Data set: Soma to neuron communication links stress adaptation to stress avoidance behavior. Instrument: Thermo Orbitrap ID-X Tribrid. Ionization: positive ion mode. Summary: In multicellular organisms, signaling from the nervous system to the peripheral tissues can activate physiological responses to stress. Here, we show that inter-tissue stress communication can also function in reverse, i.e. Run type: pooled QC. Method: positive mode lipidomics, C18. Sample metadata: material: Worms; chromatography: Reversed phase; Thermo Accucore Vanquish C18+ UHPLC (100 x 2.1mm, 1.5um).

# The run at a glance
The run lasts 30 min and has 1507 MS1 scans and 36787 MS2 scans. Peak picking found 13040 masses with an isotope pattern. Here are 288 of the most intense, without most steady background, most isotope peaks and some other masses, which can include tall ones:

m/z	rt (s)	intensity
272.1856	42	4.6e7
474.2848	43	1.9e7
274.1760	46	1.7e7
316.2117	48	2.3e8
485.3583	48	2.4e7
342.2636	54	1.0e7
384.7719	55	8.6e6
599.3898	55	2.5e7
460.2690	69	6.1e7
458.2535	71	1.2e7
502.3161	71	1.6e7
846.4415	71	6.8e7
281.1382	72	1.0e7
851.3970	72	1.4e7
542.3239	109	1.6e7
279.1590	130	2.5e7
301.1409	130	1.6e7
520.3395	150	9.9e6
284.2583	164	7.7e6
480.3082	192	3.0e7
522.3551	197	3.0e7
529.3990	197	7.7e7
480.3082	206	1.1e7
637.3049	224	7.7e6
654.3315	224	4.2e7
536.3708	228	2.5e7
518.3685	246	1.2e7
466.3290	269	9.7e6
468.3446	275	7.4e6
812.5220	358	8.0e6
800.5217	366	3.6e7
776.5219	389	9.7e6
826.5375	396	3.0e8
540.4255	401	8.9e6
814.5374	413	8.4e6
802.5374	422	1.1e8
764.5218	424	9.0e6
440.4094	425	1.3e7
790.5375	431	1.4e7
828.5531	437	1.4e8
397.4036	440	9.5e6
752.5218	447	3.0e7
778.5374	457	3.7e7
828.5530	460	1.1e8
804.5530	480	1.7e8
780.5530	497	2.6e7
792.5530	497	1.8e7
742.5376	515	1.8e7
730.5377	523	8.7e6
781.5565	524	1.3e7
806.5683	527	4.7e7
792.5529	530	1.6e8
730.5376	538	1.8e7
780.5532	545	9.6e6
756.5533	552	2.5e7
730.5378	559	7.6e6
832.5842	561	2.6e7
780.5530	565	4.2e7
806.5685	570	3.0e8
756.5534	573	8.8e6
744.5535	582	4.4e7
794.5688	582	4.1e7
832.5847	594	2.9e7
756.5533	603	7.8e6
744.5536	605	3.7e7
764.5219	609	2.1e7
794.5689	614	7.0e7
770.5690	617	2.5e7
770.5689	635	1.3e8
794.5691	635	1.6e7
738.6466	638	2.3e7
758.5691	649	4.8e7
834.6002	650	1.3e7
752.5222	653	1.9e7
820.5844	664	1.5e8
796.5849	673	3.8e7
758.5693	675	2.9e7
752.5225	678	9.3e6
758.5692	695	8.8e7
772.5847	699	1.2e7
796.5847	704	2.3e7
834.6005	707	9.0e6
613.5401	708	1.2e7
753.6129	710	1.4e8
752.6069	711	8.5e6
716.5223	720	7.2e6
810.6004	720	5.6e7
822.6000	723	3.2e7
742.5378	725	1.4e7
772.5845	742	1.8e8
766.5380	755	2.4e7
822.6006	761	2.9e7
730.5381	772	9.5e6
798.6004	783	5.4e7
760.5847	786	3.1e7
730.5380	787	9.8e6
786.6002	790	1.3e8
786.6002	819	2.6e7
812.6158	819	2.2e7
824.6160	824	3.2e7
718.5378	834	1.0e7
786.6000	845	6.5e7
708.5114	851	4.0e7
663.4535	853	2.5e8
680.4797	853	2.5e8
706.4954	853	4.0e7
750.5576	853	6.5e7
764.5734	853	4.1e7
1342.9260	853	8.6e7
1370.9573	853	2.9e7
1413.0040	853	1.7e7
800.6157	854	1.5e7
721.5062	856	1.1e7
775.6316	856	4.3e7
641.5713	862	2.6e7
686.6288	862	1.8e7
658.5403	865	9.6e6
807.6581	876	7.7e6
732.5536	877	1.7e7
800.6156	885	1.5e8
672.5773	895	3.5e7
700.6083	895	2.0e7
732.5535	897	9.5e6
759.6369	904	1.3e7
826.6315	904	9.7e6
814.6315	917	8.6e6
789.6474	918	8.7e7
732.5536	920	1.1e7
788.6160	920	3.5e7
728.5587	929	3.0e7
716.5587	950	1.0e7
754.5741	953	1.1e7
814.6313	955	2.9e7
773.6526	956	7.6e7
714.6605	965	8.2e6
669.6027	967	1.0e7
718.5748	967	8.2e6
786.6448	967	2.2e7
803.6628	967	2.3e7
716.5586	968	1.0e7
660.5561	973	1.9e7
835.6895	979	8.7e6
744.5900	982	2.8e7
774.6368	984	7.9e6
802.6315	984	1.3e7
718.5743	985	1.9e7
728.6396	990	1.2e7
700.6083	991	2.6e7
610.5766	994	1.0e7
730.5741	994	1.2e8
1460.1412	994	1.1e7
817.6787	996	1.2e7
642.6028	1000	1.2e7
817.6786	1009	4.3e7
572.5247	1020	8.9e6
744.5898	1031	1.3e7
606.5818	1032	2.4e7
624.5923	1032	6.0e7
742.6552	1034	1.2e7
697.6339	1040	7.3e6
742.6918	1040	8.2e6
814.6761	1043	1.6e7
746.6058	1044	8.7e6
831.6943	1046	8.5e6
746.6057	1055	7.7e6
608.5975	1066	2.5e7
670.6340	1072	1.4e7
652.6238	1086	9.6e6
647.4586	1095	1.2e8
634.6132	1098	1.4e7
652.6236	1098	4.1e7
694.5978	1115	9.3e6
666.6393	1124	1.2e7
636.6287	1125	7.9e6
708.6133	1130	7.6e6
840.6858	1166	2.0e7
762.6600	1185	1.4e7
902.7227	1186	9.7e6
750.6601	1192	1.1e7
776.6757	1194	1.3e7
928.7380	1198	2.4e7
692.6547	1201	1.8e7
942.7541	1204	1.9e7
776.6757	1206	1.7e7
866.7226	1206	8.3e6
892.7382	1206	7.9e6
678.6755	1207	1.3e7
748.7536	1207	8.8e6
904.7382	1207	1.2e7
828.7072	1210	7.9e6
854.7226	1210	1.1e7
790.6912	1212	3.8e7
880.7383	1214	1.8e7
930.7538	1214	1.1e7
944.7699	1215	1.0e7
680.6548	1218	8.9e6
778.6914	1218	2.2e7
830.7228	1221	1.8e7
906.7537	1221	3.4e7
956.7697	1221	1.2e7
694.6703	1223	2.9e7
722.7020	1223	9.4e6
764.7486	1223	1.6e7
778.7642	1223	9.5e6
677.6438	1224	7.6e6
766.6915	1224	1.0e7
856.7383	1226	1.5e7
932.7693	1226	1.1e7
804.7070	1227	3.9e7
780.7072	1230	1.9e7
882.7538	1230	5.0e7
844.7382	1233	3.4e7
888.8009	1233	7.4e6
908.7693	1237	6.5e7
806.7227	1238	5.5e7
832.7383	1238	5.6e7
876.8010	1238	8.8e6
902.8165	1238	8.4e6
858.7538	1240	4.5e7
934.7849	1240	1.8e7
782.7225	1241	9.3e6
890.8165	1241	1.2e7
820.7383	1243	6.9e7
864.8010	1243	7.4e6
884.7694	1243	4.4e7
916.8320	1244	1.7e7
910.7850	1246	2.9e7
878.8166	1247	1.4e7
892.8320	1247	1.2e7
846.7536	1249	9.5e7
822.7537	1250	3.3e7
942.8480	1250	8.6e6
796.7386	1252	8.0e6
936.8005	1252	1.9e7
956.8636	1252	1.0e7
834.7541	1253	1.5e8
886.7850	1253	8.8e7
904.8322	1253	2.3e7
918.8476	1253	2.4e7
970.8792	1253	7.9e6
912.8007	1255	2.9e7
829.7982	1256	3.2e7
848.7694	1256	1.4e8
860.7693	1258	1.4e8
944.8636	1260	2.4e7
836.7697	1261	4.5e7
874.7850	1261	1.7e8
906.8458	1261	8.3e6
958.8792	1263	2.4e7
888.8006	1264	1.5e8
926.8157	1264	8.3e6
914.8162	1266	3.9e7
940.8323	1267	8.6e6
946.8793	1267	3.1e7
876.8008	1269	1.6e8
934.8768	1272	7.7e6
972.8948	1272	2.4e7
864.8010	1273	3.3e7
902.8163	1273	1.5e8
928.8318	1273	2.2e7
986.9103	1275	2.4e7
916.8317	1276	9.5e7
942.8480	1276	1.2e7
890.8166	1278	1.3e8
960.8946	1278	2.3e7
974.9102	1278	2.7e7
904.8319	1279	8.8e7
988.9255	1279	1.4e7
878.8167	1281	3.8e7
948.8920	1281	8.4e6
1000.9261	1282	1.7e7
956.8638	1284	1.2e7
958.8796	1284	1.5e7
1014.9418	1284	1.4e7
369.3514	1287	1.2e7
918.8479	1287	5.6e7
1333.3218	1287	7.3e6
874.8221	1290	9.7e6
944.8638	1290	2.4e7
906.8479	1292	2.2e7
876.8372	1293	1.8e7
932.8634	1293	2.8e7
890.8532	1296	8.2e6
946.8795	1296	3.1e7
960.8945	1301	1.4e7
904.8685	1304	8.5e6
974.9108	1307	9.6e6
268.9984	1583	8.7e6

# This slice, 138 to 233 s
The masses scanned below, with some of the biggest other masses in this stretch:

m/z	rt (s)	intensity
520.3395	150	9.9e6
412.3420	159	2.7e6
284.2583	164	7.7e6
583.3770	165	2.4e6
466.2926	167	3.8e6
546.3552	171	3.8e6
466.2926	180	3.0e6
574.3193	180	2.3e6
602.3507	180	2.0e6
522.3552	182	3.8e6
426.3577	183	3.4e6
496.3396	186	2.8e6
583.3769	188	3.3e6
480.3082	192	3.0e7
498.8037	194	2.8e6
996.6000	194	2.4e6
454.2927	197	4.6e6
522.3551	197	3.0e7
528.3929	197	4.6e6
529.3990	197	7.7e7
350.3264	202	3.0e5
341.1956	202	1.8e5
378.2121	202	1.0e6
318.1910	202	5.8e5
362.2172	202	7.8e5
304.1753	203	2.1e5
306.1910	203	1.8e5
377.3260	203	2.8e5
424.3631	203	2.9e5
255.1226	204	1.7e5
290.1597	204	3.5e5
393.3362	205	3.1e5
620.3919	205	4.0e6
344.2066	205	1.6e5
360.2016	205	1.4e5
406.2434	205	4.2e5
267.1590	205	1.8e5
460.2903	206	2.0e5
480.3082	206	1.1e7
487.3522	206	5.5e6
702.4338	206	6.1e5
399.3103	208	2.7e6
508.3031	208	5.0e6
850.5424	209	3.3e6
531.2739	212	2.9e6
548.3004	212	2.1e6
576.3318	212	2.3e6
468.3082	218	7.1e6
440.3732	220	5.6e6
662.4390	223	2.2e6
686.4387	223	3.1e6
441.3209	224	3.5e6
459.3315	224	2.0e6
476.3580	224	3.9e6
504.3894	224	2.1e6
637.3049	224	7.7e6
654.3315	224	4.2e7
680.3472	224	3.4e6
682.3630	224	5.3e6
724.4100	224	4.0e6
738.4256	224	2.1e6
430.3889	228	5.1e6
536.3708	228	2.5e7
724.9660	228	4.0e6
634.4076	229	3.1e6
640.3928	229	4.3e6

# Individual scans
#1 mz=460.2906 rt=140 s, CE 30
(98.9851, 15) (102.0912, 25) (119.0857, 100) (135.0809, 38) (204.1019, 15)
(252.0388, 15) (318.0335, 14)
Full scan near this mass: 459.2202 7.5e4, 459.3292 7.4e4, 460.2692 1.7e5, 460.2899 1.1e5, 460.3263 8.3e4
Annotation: Low-mass fragments fit 119.0857 C9H11+, 102.0912 C5H12NO+. The spectrum may be mixed.

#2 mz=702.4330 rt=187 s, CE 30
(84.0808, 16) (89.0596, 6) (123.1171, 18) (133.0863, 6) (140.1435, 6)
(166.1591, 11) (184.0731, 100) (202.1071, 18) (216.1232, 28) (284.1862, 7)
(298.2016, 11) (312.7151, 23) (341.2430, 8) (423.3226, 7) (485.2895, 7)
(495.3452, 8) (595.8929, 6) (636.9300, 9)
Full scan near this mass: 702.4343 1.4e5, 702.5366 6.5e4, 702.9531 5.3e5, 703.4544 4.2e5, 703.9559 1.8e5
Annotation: Ion formula probably C36H65NO10P+. The spectrum may be mixed.
Peaks: 423.3226 C22H48O5P+; 298.2016 C16H28NO4+; 216.1232 C10H18NO4+; 202.1071 C9H16NO4+; 184.0731 C5H15NO4P+; 166.1591 C11H20N+; 140.1435 C9H18N+; 123.1171 C9H15+; 84.0808 C5H10N+

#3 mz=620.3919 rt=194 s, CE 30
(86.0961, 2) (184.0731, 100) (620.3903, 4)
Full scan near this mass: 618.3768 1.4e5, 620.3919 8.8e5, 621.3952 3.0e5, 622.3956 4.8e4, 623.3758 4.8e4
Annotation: Ion formula C31H59NO9P+; adduct and structure open.
Peaks: 620.3903 C31H59NO9P+ precursor; 184.0731 C5H15NO4P+

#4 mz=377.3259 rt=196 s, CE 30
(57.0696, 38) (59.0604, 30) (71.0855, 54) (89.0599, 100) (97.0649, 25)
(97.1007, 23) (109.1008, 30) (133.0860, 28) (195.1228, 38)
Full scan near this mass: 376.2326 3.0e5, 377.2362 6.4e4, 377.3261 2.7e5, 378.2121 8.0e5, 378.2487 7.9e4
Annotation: Ion formula C21H45O5+; adduct and structure open. Class: Organooxygen compounds.
Peaks: 195.1228 C8H19O5+; 109.1008 C8H13+; 97.1007 C7H13+; 97.0649 C6H9O+; 71.0855 C5H11+; 57.0696 C4H9+

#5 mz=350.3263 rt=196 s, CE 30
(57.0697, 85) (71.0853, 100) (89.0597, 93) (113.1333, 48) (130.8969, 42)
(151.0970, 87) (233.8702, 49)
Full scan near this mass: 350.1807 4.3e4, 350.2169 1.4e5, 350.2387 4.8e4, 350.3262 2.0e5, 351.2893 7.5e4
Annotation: Likely formula C19H40O4 ([M+NH4]+, ion C19H44NO4+).
Peaks: 151.0970 C6H15O4+; 71.0853 C5H11+; 57.0697 C4H9+
Possible structures for C19H40O4 [M+NH4]+ (probability): 2-[2-(2-tridecoxyethoxy)ethoxy]ethanol, CCCCCCCCCCCCCOCCOCCOCCO, p=46%; 2-[2-[2-(11-methyldodecoxy)ethoxy]ethoxy]ethanol, CC(C)CCCCCCCCCCOCCOCCOCCO, p=7%; none of these, p=47%

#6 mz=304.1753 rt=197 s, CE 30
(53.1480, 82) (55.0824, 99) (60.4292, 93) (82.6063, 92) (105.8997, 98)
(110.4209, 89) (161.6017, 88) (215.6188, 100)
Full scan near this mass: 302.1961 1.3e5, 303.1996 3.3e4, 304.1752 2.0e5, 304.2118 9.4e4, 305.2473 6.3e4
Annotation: Ion formula probably C14H26NO6+. This scan alone may not settle the call. Much of the strong signal is not assigned to this ion.

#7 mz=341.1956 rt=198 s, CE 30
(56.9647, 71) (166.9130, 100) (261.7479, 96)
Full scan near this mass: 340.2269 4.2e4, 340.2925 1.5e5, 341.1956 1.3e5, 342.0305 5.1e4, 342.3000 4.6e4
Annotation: Ion formula probably C18H29O6+. This scan alone may not settle the call. Much of the strong signal is not assigned to this ion.

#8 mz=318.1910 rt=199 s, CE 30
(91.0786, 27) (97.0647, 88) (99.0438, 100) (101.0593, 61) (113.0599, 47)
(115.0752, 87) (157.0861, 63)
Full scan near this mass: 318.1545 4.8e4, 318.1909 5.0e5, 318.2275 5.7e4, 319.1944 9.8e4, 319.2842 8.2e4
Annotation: Ion formula C15H28NO6+; adduct and structure open.
Peaks: 157.0861 C8H13O3+; 115.0752 C6H11O2+; 113.0599 C6H9O2+; 101.0593 C5H9O2+; 99.0438 C5H7O2+; 97.0647 C6H9O+

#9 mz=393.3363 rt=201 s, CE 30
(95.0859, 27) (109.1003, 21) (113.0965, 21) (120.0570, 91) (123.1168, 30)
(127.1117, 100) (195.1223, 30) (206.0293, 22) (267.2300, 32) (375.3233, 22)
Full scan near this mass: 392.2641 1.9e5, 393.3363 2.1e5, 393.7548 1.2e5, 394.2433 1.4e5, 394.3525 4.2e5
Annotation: Ion formula probably C25H45O3+. The spectrum may be mixed.
Peaks: 127.1117 C8H15O+; 123.1168 C9H15+; 120.0570 C8H8O+•; 113.0965 C7H13O+; 109.1003 C8H13+; 95.0859 C7H11+

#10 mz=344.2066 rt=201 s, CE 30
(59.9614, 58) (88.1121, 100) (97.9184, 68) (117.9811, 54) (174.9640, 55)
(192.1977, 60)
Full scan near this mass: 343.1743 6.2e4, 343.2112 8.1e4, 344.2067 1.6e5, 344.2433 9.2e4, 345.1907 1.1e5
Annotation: Ion formula probably C17H30NO6+. This scan alone may not settle the call. Much of the strong signal is not assigned to this ion.

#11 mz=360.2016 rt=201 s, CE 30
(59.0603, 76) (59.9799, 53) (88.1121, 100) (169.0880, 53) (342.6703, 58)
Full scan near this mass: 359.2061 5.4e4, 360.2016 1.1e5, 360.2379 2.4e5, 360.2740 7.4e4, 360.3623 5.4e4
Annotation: Ion formula probably C17H30NO7+. Another ion of the same compound would help confirm this. The spectrum may be mixed.

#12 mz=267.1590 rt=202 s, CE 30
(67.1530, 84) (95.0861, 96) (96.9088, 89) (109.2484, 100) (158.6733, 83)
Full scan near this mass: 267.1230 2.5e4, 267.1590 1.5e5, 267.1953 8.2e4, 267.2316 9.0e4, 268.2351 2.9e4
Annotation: Ion formula C15H23O4+; adduct and structure open. This scan alone may not settle the call. Much of the strong signal is not assigned to this ion. The spectrum may be mixed.

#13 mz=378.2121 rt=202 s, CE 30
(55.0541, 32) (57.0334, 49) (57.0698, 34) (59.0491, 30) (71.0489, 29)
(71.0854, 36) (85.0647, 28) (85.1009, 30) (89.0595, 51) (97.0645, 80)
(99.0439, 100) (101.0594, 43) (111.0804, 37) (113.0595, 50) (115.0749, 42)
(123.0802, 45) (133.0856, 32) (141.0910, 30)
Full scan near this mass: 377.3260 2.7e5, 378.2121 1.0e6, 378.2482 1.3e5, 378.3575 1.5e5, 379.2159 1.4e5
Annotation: Ion formula probably C17H32NO8+.
Peaks: 141.0910 C8H13O2+; 133.0856 C6H13O3+; 123.0802 C8H11O+; 115.0749 C6H11O2+; 113.0595 C6H9O2+; 111.0804 C7H11O+; 101.0594 C5H9O2+; 99.0439 C5H7O2+; 97.0645 C6H9O+; 89.0595 C4H9O2+; 85.1009 C6H13+; 85.0647 C5H9O+; 71.0854 C5H11+; 71.0489 C4H7O+; 59.0491 C3H7O+; 57.0698 C4H9+; 57.0334 C3H5O+; 55.0541 C4H7+

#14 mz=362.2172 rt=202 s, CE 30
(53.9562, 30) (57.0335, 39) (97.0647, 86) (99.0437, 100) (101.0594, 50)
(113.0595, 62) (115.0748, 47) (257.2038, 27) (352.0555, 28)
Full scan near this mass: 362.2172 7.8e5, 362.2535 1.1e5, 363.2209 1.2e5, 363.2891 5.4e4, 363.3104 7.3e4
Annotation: Ion formula C17H32NO7+; adduct and structure open.
Peaks: 115.0748 C6H11O2+; 113.0595 C6H9O2+; 101.0594 C5H9O2+; 99.0437 C5H7O2+; 97.0647 C6H9O+; 57.0335 C3H5O+

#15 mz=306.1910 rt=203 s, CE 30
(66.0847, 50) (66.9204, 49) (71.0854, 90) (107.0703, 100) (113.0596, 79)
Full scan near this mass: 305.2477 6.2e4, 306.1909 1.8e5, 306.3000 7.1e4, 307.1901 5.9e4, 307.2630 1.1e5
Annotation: Ion formula C14H28NO6+; adduct and structure open.
Peaks: 113.0596 C6H9O2+; 107.0703 C4H11O3+; 71.0854 C5H11+

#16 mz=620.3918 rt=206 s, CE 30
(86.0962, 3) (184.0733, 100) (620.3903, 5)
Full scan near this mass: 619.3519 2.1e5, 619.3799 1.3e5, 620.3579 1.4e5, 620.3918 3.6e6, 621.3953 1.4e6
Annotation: Ion formula C31H59NO9P+; adduct and structure open.
Peaks: 620.3903 C31H59NO9P+ precursor; 184.0733 C5H15NO4P+

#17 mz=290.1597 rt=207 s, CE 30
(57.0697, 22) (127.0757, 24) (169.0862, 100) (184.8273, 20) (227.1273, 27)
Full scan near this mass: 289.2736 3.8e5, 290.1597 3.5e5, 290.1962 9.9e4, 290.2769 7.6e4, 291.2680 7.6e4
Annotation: Ion formula C13H24NO6+; adduct and structure open.
Peaks: 227.1273 C12H19O4+; 169.0862 C9H13O3+; 127.0757 C7H11O2+; 57.0697 C4H9+

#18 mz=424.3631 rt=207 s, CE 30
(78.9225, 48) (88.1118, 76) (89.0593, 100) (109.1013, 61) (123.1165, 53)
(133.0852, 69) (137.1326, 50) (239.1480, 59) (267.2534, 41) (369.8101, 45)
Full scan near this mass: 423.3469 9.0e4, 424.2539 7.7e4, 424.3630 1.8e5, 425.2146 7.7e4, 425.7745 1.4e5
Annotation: Ion formula probably C22H50NO6+. The spectrum may be mixed.
Peaks: 239.1480 C10H23O6+; 137.1326 C10H17+; 123.1165 C9H15+; 109.1013 C8H13+

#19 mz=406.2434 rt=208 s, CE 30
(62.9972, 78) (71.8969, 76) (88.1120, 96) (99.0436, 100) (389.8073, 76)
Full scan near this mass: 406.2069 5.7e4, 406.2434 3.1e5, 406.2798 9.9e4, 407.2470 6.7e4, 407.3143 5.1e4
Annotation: Ion formula probably C19H36NO8+. Another ion of the same compound would help confirm this. Much of the strong signal is not assigned to this ion.

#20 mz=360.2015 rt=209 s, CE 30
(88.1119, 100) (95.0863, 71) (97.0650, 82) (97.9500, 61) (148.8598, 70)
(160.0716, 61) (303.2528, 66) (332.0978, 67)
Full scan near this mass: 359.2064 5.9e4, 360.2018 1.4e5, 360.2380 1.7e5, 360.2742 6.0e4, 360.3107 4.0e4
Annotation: Ion formula C17H30NO7+; adduct and structure open. Another ion of the same compound would help confirm this. The spectrum may be mixed.

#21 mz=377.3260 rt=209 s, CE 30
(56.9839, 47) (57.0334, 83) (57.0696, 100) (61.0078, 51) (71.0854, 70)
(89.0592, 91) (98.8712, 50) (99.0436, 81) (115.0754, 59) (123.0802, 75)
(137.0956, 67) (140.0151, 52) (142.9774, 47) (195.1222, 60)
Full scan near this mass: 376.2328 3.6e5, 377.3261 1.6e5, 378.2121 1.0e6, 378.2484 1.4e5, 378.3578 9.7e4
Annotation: Ion formula probably C21H45O5+.
Peaks: 195.1222 C8H19O5+; 137.0956 C9H13O+; 123.0802 C8H11O+; 115.0754 C6H11O2+; 99.0436 C5H7O2+; 71.0854 C5H11+; 57.0696 C4H9+; 57.0334 C3H5O+
Possible structures for C21H44O5 [M+H]+ (probability): 2-[2-[2-(2-tridecoxyethoxy)ethoxy]ethoxy]ethanol, CCCCCCCCCCCCCOCCOCCOCCOCCO, p=12%; 3-(2-methoxy-3-tetradecoxypropoxy)propane-1,2-diol, CCCCCCCCCCCCCCOCC(COCC(O)CO)OC, p=5%; 2-[2-[2-(2-tridecan-7-yloxyethoxy)ethoxy]ethoxy]ethanol, CCCCCCC(CCCCCC)OCCOCCOCCOCCO, p=4%; 1-(2,3-dihydroxypropoxy)octadecane-9,10-diol, CCCCCCCCC(O)C(O)CCCCCCCCOCC(O)CO, p=4%; 3-(2-hydroxy-3-tetradecoxypropoxy)-2-methoxypropan-1-ol, CCCCCCCCCCCCCCOCC(O)COCC(CO)OC, p=3%; none of these, p=72%

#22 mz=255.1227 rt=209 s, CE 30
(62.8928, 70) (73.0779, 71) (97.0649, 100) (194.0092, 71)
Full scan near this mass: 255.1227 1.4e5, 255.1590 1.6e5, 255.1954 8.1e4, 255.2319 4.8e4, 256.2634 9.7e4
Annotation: Ion formula probably C13H19O5+. This scan alone may not settle the call. Much of the strong signal is not assigned to this ion. The spectrum may be mixed.

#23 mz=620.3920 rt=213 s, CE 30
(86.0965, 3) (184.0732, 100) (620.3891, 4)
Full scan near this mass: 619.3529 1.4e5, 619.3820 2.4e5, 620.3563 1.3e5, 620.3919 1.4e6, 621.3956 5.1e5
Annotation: Ion formula probably C31H59NO9P+.
Peaks: 620.3891 C31H59NO9P+ precursor; 184.0732 C5H15NO4P+

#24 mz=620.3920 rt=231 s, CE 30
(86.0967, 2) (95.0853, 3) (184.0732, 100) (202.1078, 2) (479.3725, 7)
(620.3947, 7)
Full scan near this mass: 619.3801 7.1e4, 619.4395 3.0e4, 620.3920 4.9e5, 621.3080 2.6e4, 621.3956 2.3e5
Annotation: Ion formula C31H59NO9P+; adduct and structure open.
Peaks: 620.3947 C31H59NO9P+ precursor; 479.3725 C29H51O5+; 184.0732 C5H15NO4P+

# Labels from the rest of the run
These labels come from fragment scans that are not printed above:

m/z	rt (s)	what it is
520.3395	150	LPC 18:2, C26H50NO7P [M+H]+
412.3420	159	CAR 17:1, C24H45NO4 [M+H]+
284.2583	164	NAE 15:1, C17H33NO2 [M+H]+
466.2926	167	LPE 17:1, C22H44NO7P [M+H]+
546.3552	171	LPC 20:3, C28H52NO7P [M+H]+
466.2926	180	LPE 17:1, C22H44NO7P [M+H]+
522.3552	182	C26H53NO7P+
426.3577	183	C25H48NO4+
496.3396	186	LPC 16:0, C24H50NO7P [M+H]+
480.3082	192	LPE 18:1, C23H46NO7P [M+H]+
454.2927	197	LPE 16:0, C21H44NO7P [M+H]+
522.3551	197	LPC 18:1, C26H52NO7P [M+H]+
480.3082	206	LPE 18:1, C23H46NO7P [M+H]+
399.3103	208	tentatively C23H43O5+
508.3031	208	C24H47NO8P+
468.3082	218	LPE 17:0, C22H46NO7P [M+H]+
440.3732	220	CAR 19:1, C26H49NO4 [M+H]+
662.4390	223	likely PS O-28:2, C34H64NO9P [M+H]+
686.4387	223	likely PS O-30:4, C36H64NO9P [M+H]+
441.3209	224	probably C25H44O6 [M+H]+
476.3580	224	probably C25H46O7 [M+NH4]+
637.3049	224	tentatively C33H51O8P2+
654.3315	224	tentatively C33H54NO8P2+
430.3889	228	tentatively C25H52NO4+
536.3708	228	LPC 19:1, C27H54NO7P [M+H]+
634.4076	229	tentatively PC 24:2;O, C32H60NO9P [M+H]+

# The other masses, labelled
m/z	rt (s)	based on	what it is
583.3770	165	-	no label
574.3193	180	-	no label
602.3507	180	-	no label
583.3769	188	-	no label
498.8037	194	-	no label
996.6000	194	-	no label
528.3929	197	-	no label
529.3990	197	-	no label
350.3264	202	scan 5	probably C19H40O4 [M+NH4]+
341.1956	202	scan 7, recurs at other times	tentatively C18H29O6+ (the spectrum may be mixed) (perhaps background, or a peak's tail)
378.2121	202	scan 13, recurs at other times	tentatively C17H32NO8+ (perhaps background, or a peak's tail)
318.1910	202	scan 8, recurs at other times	C15H28NO6+ (perhaps background, or a peak's tail)
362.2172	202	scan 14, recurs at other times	C17H32NO7+ (perhaps background, or a peak's tail)
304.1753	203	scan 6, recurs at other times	tentatively C14H26NO6+ (the spectrum may be mixed) (perhaps background, or a peak's tail)
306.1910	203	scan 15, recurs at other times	C14H28NO6+ (perhaps background, or a peak's tail)
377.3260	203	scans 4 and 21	C21H45O5+
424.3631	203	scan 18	tentatively C22H50NO6+ (the spectrum may be mixed)
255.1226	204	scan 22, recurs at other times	tentatively C13H19O5+ (the spectrum may be mixed) (perhaps background, or a peak's tail)
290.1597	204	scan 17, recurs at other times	C13H24NO6+ (perhaps background, or a peak's tail)
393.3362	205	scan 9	tentatively C25H45O3+ (the spectrum may be mixed)
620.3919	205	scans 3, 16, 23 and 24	C31H59NO9P+
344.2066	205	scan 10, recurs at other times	tentatively C17H30NO6+ (the spectrum may be mixed) (perhaps background, or a peak's tail)
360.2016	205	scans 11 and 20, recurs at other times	tentatively C17H30NO7+ (the spectrum may be mixed) (perhaps background, or a peak's tail)
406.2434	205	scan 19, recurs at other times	tentatively C19H36NO8+ (the spectrum may be mixed) (perhaps background, or a peak's tail)
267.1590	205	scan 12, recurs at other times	probably C15H23O4+ (the spectrum may be mixed) (perhaps background, or a peak's tail)
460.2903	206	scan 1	no label
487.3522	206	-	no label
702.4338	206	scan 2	tentatively C36H65NO10P+ (the spectrum may be mixed)
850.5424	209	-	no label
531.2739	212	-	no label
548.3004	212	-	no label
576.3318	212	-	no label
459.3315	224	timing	probably [M+H]+ of the molecule that gives 476.3580 (C25H46O7)
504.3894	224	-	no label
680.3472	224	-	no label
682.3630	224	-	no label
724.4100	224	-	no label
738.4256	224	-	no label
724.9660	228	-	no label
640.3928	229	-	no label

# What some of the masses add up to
- At 224 s, 2 masses probably come from one molecule, C25H46O7: 476.3580 [M+NH4]+ and 459.3315 [M+H]+.